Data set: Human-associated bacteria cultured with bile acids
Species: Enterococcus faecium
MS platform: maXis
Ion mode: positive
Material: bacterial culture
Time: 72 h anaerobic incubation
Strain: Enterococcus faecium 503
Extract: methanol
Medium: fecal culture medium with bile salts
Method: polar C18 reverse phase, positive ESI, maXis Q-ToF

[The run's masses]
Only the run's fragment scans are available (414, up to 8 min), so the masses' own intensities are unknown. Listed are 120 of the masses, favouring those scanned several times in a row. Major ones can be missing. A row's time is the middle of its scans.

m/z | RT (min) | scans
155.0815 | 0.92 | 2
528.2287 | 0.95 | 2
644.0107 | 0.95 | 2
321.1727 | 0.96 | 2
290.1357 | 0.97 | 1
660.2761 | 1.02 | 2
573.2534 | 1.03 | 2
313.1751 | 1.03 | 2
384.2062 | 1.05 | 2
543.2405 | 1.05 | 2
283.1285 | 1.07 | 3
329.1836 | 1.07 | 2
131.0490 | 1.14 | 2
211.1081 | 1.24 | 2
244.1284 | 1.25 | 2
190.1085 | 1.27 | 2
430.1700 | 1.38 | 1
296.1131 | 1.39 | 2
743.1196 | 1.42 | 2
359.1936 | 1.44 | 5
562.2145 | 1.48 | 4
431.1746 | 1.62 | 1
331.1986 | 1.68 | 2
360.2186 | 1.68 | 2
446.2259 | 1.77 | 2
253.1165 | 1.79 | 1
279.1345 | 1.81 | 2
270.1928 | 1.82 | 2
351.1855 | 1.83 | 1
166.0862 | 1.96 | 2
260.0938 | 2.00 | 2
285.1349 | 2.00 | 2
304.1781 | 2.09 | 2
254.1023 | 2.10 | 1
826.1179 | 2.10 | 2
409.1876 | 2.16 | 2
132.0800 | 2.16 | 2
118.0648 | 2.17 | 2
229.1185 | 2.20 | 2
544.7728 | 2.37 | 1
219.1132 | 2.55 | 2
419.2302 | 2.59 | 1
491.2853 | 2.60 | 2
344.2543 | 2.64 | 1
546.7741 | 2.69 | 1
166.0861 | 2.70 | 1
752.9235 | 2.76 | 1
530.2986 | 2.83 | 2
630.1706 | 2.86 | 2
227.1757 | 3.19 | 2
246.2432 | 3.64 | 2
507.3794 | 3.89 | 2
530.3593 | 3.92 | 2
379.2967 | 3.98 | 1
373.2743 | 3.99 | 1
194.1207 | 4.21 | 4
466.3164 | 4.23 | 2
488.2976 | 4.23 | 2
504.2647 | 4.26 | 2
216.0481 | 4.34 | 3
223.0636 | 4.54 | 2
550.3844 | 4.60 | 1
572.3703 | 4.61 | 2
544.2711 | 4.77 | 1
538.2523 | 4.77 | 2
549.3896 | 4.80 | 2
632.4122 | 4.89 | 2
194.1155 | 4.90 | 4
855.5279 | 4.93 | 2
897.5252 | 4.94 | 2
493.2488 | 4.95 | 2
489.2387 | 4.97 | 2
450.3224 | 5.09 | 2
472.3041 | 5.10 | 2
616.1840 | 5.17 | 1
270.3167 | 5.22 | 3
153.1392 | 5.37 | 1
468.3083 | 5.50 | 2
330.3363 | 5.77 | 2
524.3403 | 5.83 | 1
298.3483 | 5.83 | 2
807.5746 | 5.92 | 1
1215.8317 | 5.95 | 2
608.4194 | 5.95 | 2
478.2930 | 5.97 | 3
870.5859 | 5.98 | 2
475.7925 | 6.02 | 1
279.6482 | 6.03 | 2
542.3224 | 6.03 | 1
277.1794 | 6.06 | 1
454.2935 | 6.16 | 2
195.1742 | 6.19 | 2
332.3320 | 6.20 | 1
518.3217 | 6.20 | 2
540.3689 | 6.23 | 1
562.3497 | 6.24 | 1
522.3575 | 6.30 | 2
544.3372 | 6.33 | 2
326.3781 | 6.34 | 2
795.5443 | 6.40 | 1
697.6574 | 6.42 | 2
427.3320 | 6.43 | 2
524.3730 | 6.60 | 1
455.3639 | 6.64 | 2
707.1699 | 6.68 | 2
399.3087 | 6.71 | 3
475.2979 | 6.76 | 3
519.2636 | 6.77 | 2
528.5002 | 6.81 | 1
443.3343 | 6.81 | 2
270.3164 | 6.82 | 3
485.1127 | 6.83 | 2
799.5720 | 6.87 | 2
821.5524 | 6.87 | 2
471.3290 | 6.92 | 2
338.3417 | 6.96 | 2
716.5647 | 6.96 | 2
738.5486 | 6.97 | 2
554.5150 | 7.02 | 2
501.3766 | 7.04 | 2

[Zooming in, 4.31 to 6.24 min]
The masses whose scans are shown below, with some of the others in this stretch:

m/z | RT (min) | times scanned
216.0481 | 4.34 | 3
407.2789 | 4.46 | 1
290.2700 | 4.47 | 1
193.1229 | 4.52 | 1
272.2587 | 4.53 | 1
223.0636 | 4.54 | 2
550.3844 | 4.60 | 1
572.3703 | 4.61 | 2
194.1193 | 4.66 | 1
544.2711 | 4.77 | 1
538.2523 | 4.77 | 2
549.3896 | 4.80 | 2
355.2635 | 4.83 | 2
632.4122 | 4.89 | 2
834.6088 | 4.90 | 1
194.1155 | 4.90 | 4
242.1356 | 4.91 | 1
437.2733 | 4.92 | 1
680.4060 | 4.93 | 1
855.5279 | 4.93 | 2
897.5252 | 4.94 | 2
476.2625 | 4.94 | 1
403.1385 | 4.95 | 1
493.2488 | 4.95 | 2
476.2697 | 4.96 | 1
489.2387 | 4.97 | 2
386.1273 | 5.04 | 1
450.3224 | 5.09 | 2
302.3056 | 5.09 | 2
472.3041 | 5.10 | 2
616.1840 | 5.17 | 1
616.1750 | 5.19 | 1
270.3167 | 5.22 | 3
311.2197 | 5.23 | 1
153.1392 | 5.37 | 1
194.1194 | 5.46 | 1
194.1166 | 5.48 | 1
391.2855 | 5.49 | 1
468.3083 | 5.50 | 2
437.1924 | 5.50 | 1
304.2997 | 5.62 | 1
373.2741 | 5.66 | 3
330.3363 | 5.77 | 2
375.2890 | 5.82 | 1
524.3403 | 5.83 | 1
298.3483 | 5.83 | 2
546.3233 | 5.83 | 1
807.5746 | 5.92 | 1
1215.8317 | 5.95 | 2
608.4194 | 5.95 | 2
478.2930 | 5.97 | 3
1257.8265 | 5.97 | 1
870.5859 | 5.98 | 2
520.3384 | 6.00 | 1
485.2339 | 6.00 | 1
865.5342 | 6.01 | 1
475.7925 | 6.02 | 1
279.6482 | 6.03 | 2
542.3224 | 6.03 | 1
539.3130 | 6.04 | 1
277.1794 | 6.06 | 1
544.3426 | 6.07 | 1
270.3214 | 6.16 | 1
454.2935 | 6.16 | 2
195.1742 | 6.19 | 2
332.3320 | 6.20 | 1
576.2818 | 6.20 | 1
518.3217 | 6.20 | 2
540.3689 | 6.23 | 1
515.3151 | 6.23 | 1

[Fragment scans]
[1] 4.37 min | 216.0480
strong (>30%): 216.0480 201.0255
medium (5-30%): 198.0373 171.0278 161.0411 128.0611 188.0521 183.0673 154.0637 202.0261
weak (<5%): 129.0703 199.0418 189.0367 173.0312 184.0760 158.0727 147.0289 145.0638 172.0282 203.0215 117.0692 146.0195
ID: Likely formula C12H9NOS ([M+H]+, ion C12H10NOS+).

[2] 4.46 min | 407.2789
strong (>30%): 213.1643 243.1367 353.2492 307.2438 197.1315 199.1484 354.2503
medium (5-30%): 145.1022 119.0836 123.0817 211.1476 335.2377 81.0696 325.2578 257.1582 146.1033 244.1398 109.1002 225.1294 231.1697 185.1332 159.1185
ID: Ion formula C24H39O5+; adduct and structure open. This scan alone may not settle the call.

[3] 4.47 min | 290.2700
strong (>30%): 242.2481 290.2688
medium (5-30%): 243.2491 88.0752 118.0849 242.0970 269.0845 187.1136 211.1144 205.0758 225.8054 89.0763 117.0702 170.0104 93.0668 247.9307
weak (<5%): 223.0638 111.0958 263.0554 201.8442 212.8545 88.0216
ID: Ion formula C16H36NO3+; adduct and structure open. This scan alone may not settle the call. Confidence 0.95.
Peak assignments:
  88.0752: C4H10NO+
  242.2481: C15H32NO+
  290.2688: C16H36NO3+ (precursor)

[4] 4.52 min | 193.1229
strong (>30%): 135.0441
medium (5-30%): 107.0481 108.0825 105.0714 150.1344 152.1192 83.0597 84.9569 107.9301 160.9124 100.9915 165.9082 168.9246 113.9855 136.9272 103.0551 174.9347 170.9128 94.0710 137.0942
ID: Likely formula C12H16O2 ([M+H]+, ion C12H17O2+). Confidence 0.77.
Possible structures for C12H16O2 [M+H]+ (probability):
  0.32 Benzyl isovalerate, CC(C)CC(=O)OCc1ccccc1
  0.04 benzyl (2R)-2-methylbutanoate, CCC(C)C(=O)OCc1ccccc1
  0.64 none of these
Peak assignments:
  107.0481: C7H7O+
  135.0441: C8H7O2+

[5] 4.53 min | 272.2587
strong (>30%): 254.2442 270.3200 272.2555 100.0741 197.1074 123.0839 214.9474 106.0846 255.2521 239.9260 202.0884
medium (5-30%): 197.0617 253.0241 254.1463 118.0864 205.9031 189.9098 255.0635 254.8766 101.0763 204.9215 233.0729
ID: Small ions: 118.0864 C5H12NO2+. No formula scored well. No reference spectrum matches.

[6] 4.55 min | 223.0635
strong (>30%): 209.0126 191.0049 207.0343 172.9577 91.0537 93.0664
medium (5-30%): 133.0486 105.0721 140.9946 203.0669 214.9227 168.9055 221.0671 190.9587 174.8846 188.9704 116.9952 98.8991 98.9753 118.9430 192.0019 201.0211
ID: Ion formula probably C9H19S3+. This scan alone may not settle the call. Some main peaks are unassigned, so the spectrum may be mixed.

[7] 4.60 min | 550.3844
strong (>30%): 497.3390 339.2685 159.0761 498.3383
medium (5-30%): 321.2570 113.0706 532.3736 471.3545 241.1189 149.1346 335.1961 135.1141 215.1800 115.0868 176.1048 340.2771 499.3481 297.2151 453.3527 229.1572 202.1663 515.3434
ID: Level 2: Citrulline-DCA | C30H51N3O6 | [M+H]+ | CC(CCC(=O)NC(CCCNC(N)=O)C(=O)O)C1CCC2C3CCC4CC(O)CCC4(C)C3CC(O)C12C The isomer Citrulline-UDCA (CC(CCC(=O)NC(CCCNC(N)=O)C(=O)O)C1CCC2C3C(O)CC4CC(O)CCC4(C)C3CCC12C) fits about as well.
Peak assignments:
  113.0706: C5H9N2O+
  115.0868: C5H11N2O+
  159.0761: C6H11N2O3+
  215.1800: C16H23+
  241.1189: C11H17N2O4+
  335.1961: C18H27N2O4+
  339.2685: C24H35O+
  497.3390: C30H45N2O4+
  532.3736: C30H50N3O5+

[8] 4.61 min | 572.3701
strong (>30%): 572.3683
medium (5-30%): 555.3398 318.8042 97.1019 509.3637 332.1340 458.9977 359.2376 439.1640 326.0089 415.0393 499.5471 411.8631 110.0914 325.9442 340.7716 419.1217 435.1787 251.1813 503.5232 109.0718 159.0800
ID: Ion formula C30H51N3NaO6+; adduct and structure open. Another ion of the same compound would help confirm this.

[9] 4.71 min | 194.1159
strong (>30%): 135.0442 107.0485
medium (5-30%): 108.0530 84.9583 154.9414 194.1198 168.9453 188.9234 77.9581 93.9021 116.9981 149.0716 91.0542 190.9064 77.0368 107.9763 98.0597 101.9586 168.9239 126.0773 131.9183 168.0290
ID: Small ions: 91.0542 C7H7+. No formula scored well. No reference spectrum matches.

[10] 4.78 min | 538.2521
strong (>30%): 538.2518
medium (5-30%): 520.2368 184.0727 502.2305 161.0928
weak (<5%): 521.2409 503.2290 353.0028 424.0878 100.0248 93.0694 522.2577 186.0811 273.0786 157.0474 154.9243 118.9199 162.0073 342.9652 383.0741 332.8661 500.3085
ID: Losses from the precursor: 2 H2O to 502.2305. Small ions: 93.0694 C7H9+. No formula scored well. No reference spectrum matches.

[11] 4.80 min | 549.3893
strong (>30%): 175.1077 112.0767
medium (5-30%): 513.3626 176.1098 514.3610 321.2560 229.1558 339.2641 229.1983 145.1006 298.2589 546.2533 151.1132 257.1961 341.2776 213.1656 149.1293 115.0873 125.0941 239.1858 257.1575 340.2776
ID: Likely formula C31H52N2O6 ([M+H]+, ion C31H53N2O6+).

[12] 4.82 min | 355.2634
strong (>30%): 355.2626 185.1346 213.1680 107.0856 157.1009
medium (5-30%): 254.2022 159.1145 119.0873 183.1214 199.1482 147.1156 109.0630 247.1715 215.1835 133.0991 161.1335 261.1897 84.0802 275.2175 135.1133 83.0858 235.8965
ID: Small ions: 157.1009 C12H13+, 107.0856 C8H11+, 84.0802 C5H10N+, 83.0858 C6H11+. No formula scored well. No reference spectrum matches.

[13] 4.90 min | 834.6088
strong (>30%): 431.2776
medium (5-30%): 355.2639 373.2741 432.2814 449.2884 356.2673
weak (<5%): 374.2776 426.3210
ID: Ion formula probably C48H84NO10+. Confidence 0.61.
Peak assignments:
  355.2639: C24H35O2+
  373.2741: C24H37O3+
  426.3210: C24H44NO5+
  431.2776: C26H39O5+
  449.2884: C26H41O6+

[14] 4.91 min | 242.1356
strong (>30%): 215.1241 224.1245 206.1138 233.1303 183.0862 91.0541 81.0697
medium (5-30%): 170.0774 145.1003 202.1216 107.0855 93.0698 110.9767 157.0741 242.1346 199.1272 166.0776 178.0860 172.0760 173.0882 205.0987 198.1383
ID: Losses from the precursor: H2O to 224.1245, HCN to 215.1241, 2 H2O to 206.1138. No formula scored well. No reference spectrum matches.

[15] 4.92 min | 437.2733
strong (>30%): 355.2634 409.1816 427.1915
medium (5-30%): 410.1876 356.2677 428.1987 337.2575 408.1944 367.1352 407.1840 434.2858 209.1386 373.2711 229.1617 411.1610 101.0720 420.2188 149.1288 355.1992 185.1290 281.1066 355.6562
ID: Ion formula probably C25H41O4S+. This scan alone may not settle the call. Some main peaks are unassigned, so the spectrum may be mixed.

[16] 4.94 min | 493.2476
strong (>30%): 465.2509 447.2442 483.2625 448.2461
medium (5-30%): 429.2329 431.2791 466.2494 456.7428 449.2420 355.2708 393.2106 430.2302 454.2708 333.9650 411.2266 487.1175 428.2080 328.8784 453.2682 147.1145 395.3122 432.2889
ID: Ion formula probably C27H33N4O5+. This scan alone may not settle the call.

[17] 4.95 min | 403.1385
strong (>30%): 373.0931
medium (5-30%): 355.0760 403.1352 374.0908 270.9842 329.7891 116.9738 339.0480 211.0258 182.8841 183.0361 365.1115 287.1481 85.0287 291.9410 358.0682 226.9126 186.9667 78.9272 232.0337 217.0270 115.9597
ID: Ion formula C21H23O8+; adduct and structure open.

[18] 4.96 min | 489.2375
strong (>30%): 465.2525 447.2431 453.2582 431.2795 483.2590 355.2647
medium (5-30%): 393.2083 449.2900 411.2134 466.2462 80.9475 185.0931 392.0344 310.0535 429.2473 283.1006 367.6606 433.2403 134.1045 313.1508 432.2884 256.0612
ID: Losses from the precursor: HCl to 453.2582. No formula scored well. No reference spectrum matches.

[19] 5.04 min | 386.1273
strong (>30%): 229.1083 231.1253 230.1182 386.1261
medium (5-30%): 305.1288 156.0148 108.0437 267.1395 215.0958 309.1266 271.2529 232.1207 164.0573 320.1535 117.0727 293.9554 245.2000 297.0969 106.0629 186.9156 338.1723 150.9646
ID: Likely formula C18H19N5O3S ([M+H]+, ion C18H20N5O3S+). Confidence 0.74.
Possible structures for C18H19N5O3S [M+H]+ (probability):
  0.07 COc1ccc(C)c(Nc2nccnc2NS(=O)(=O)c2cccc(N)c2)c1
  0.05 Nc1ccc(S(=O)(=O)Nc2nc3ccccc3nc2N2CCOCC2)cc1
  0.88 none of these
Peak assignments:
  108.0437: C6H6NO+
  117.0727: C6H13S+
  164.0573: C6H6N5O+
  215.0958: C8H15N4OS+
  229.1083: C12H13N4O+
  230.1182: C14H16NO2+
  231.1253: C14H17NO2+•
  297.0969: C15H13N4O3+
  386.1261: C18H20N5O3S+ (precursor)

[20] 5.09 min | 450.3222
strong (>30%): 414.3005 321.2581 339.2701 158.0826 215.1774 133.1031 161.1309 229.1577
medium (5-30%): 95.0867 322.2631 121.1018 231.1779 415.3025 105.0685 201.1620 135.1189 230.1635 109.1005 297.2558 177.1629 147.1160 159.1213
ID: [M+H]+ of C26H43NO5; best candidate, uncertain: glycodeoxycholic acid, CC(CCC(=O)NCC(=O)O)C1CCC2C3CCC4CC(O)CCC4(C)C3CC(O)C12C.

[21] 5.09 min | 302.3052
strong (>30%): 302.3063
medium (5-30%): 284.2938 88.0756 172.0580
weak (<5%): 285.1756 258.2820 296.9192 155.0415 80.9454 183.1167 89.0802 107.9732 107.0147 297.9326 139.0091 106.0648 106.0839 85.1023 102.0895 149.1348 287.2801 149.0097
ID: Ion formula C18H40NO2+; adduct and structure open.

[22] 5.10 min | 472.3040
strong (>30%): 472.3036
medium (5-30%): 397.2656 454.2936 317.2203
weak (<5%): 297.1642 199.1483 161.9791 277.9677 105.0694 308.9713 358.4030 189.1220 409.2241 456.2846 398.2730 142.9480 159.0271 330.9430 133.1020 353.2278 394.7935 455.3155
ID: Appears at about the same time as scan 20, and together they fit one molecule, C26H43NO5, as [M+H]+ there and [M+Na]+ here. So this ion is probably C26H43NNaO5+.

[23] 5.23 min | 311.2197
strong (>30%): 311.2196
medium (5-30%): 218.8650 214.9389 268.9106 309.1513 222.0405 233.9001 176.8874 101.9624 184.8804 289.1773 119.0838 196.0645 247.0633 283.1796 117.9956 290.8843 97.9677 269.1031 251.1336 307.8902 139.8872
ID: Ion formula probably C16H32NaO4+. Another ion of the same compound would help confirm this.

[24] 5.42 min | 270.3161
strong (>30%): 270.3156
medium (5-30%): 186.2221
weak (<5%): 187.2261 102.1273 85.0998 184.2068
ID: Ion formula C18H40N+; adduct and structure open. Confidence 1.00.
Peak assignments:
  102.1273: C6H16N+
  186.2221: C12H28N+
  270.3156: C18H40N+ (precursor)

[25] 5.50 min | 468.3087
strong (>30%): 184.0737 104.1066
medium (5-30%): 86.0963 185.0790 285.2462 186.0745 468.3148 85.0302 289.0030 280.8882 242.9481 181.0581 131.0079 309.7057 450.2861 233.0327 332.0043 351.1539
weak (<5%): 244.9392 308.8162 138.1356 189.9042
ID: Level 3: LPC 14:0 | C22H46NO7P | [M+H]+. Branching and the place of the chain on the backbone are not determined.
Peak assignments:
  86.0963: C5H12N+
  104.1066: C5H14NO+
  184.0737: C5H15NO4P+

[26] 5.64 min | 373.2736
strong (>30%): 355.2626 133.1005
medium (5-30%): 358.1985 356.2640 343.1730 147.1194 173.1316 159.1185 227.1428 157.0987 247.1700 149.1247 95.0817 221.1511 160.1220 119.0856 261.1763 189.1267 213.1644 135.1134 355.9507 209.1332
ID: Ion formula C24H37O3+; adduct and structure open. Confidence 1.00.
Peak assignments:
  119.0856: C9H11+
  133.1005: C10H13+
  173.1316: C13H17+
  189.1267: C13H17O+
  213.1644: C16H21+
  227.1428: C16H19O+
  247.1700: C16H23O2+
  355.2626: C24H35O2+

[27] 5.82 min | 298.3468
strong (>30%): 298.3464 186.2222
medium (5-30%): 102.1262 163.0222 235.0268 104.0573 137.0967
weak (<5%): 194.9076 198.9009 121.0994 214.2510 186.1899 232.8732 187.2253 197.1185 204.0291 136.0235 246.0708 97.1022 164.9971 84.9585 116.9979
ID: Ion formula C20H44N+; adduct and structure open. Confidence 0.99.
Peak assignments:
  186.2222: C12H28N+
  298.3464: C20H44N+ (precursor)

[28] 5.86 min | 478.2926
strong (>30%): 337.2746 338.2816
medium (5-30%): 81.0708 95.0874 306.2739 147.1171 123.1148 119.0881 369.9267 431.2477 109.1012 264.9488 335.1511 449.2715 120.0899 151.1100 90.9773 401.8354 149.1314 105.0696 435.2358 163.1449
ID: LPE 18:2, C23H44NO7P, [M+H]+; lysophosphatidylethanolamine by its class-specific fragments.
Peak assignments:
  105.0696: C8H9+
  109.1012: C8H13+
  147.1171: C11H15+
  149.1314: C11H17+
  337.2746: C21H37O3+
  338.2816: C17H41NO3P+

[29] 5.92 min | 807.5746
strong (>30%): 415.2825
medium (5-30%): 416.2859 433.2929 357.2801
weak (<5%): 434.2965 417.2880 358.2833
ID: Ion formula C48H80NaO8+; adduct and structure open. Confidence 1.00.

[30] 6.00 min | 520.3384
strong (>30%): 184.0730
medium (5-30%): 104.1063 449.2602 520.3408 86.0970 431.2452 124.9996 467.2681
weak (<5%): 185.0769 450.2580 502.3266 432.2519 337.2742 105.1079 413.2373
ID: lysophosphatidylcholine; LPC 18:2; C26H50NO7P; [M+H]+.
Peak assignments:
  86.0970: C5H12N+
  104.1063: C5H14NO+
  124.9996: C2H6O4P+
  184.0730: C5H15NO4P+
  520.3408: C26H51NO7P+ (precursor)

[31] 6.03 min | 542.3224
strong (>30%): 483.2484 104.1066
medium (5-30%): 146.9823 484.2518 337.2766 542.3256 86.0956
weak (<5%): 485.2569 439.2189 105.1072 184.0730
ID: Comes out with scan 30, and the two masses fit one molecule, C26H50NO7P, as [M+H]+ there and [M+Na]+ here. The ion is then C26H50NNaO7P+.
Peak assignments:
  86.0956: C5H12N+
  104.1066: C5H14NO+
  146.9823: C2H5NaO4P+
  337.2766: C24H35N+•
  483.2484: C23H41NaO7P+
  542.3256: C26H50NNaO7P+ (precursor)

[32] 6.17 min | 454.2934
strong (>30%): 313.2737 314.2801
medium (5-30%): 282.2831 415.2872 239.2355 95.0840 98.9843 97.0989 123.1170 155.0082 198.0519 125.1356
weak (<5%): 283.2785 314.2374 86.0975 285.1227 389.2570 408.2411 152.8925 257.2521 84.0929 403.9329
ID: Level 3: LPE 16:0 | C21H44NO7P | [M+H]+.
Peak assignments:
  98.9843: H4O4P+
  123.1170: C9H15+
  198.0519: C5H13NO5P+
  239.2355: C16H31O+
  313.2737: C19H37O3+

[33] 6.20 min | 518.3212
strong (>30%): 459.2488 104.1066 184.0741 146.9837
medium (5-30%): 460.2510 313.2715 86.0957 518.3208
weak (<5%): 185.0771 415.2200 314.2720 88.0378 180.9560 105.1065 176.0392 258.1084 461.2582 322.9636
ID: Lipid LPC 16:0 (C24H50NO7P, [M+Na]+); chains and positions are not fixed. Confidence 0.94.
Peak assignments:
  86.0957: C5H12N+
  104.1066: C5H14NO+
  146.9837: C4H4O4P+
  313.2715: C19H37O3+
  415.2200: C19H37NaO6P+
  459.2488: C21H41NaO7P+
  518.3208: C24H50NNaO7P+ (precursor)

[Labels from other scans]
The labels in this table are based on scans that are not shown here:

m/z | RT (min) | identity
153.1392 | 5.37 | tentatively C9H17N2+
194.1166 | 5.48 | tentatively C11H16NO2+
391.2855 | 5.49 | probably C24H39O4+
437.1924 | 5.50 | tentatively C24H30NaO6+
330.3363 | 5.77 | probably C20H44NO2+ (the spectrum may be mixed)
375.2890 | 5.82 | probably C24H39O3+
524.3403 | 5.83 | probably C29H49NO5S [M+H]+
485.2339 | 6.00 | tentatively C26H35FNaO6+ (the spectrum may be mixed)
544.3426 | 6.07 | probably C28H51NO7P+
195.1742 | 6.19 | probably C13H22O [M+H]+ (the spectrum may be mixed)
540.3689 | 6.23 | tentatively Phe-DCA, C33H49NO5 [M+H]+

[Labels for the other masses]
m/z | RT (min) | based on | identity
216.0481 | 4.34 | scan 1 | probably C12H9NOS [M+H]+
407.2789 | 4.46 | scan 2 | probably C24H39O5+
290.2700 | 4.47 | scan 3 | probably C16H36NO3+
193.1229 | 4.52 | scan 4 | probably C12H16O2 [M+H]+
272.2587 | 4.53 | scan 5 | unknown
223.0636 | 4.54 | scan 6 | tentatively C9H19S3+ (the spectrum may be mixed)
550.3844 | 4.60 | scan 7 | putatively Citrulline-DCA or an isomer, C30H51N3O6 [M+H]+
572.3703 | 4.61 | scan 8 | probably C30H51N3NaO6+
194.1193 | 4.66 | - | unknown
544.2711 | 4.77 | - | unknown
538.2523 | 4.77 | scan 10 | unknown
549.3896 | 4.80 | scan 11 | probably C31H52N2O6 [M+H]+
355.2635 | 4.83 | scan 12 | unknown
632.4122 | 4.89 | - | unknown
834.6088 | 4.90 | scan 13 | tentatively C48H84NO10+
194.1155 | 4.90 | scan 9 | unknown
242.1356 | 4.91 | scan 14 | unknown
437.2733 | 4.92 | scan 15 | tentatively C25H41O4S+ (the spectrum may be mixed)
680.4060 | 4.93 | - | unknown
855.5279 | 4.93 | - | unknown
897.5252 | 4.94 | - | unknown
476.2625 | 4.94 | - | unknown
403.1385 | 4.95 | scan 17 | probably C21H23O8+
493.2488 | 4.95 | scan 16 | tentatively C27H33N4O5+
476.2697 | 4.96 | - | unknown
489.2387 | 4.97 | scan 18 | unknown
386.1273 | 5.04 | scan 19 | probably C18H19N5O3S [M+H]+
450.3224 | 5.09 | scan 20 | tentatively glycodeoxycholic acid, C26H43NO5 [M+H]+
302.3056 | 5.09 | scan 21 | probably C18H40NO2+
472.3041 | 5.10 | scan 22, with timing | probably [M+Na]+ of the molecule that gives 450.3224 (tentatively glycodeoxycholic acid)
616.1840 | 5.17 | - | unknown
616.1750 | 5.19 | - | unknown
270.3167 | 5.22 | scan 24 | C18H40N+
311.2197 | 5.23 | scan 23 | tentatively C16H32NaO4+
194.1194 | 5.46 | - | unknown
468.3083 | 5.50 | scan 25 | LPC 14:0, C22H46NO7P [M+H]+
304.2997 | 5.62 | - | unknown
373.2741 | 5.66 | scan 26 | C24H37O3+
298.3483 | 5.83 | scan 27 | C20H44N+
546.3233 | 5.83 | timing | probably [M+Na]+ of the molecule that gives 524.3403 (C29H49NO5S)
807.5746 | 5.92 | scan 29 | C48H80NaO8+
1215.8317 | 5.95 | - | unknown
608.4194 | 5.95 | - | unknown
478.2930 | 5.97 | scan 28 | LPE 18:2, C23H44NO7P [M+H]+
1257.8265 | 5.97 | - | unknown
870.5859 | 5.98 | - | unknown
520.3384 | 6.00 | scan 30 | LPC 18:2, C26H50NO7P [M+H]+
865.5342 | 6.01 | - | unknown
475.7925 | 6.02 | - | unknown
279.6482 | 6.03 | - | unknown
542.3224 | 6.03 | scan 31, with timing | probably [M+Na]+ of the molecule that gives 520.3384 (LPC 18:2)
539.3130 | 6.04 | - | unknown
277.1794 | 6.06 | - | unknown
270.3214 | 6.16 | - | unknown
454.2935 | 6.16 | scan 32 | LPE 16:0, C21H44NO7P [M+H]+
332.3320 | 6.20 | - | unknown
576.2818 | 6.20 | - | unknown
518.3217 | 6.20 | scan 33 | LPC 16:0, C24H50NO7P [M+Na]+
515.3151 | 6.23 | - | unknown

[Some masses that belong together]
- At 5.09 min, 2 masses probably come from one molecule, tentatively glycodeoxycholic acid (C26H43NO5): 450.3224 [M+H]+ and 472.3041 [M+Na]+.
- At 5.83 min, 2 masses probably come from one molecule, C29H49NO5S: 524.3403 [M+H]+ and 546.3233 [M+Na]+.
- At 6.00 min, 2 masses probably come from one molecule, LPC 18:2 (C26H50NO7P): 520.3384 [M+H]+ and 542.3224 [M+Na]+.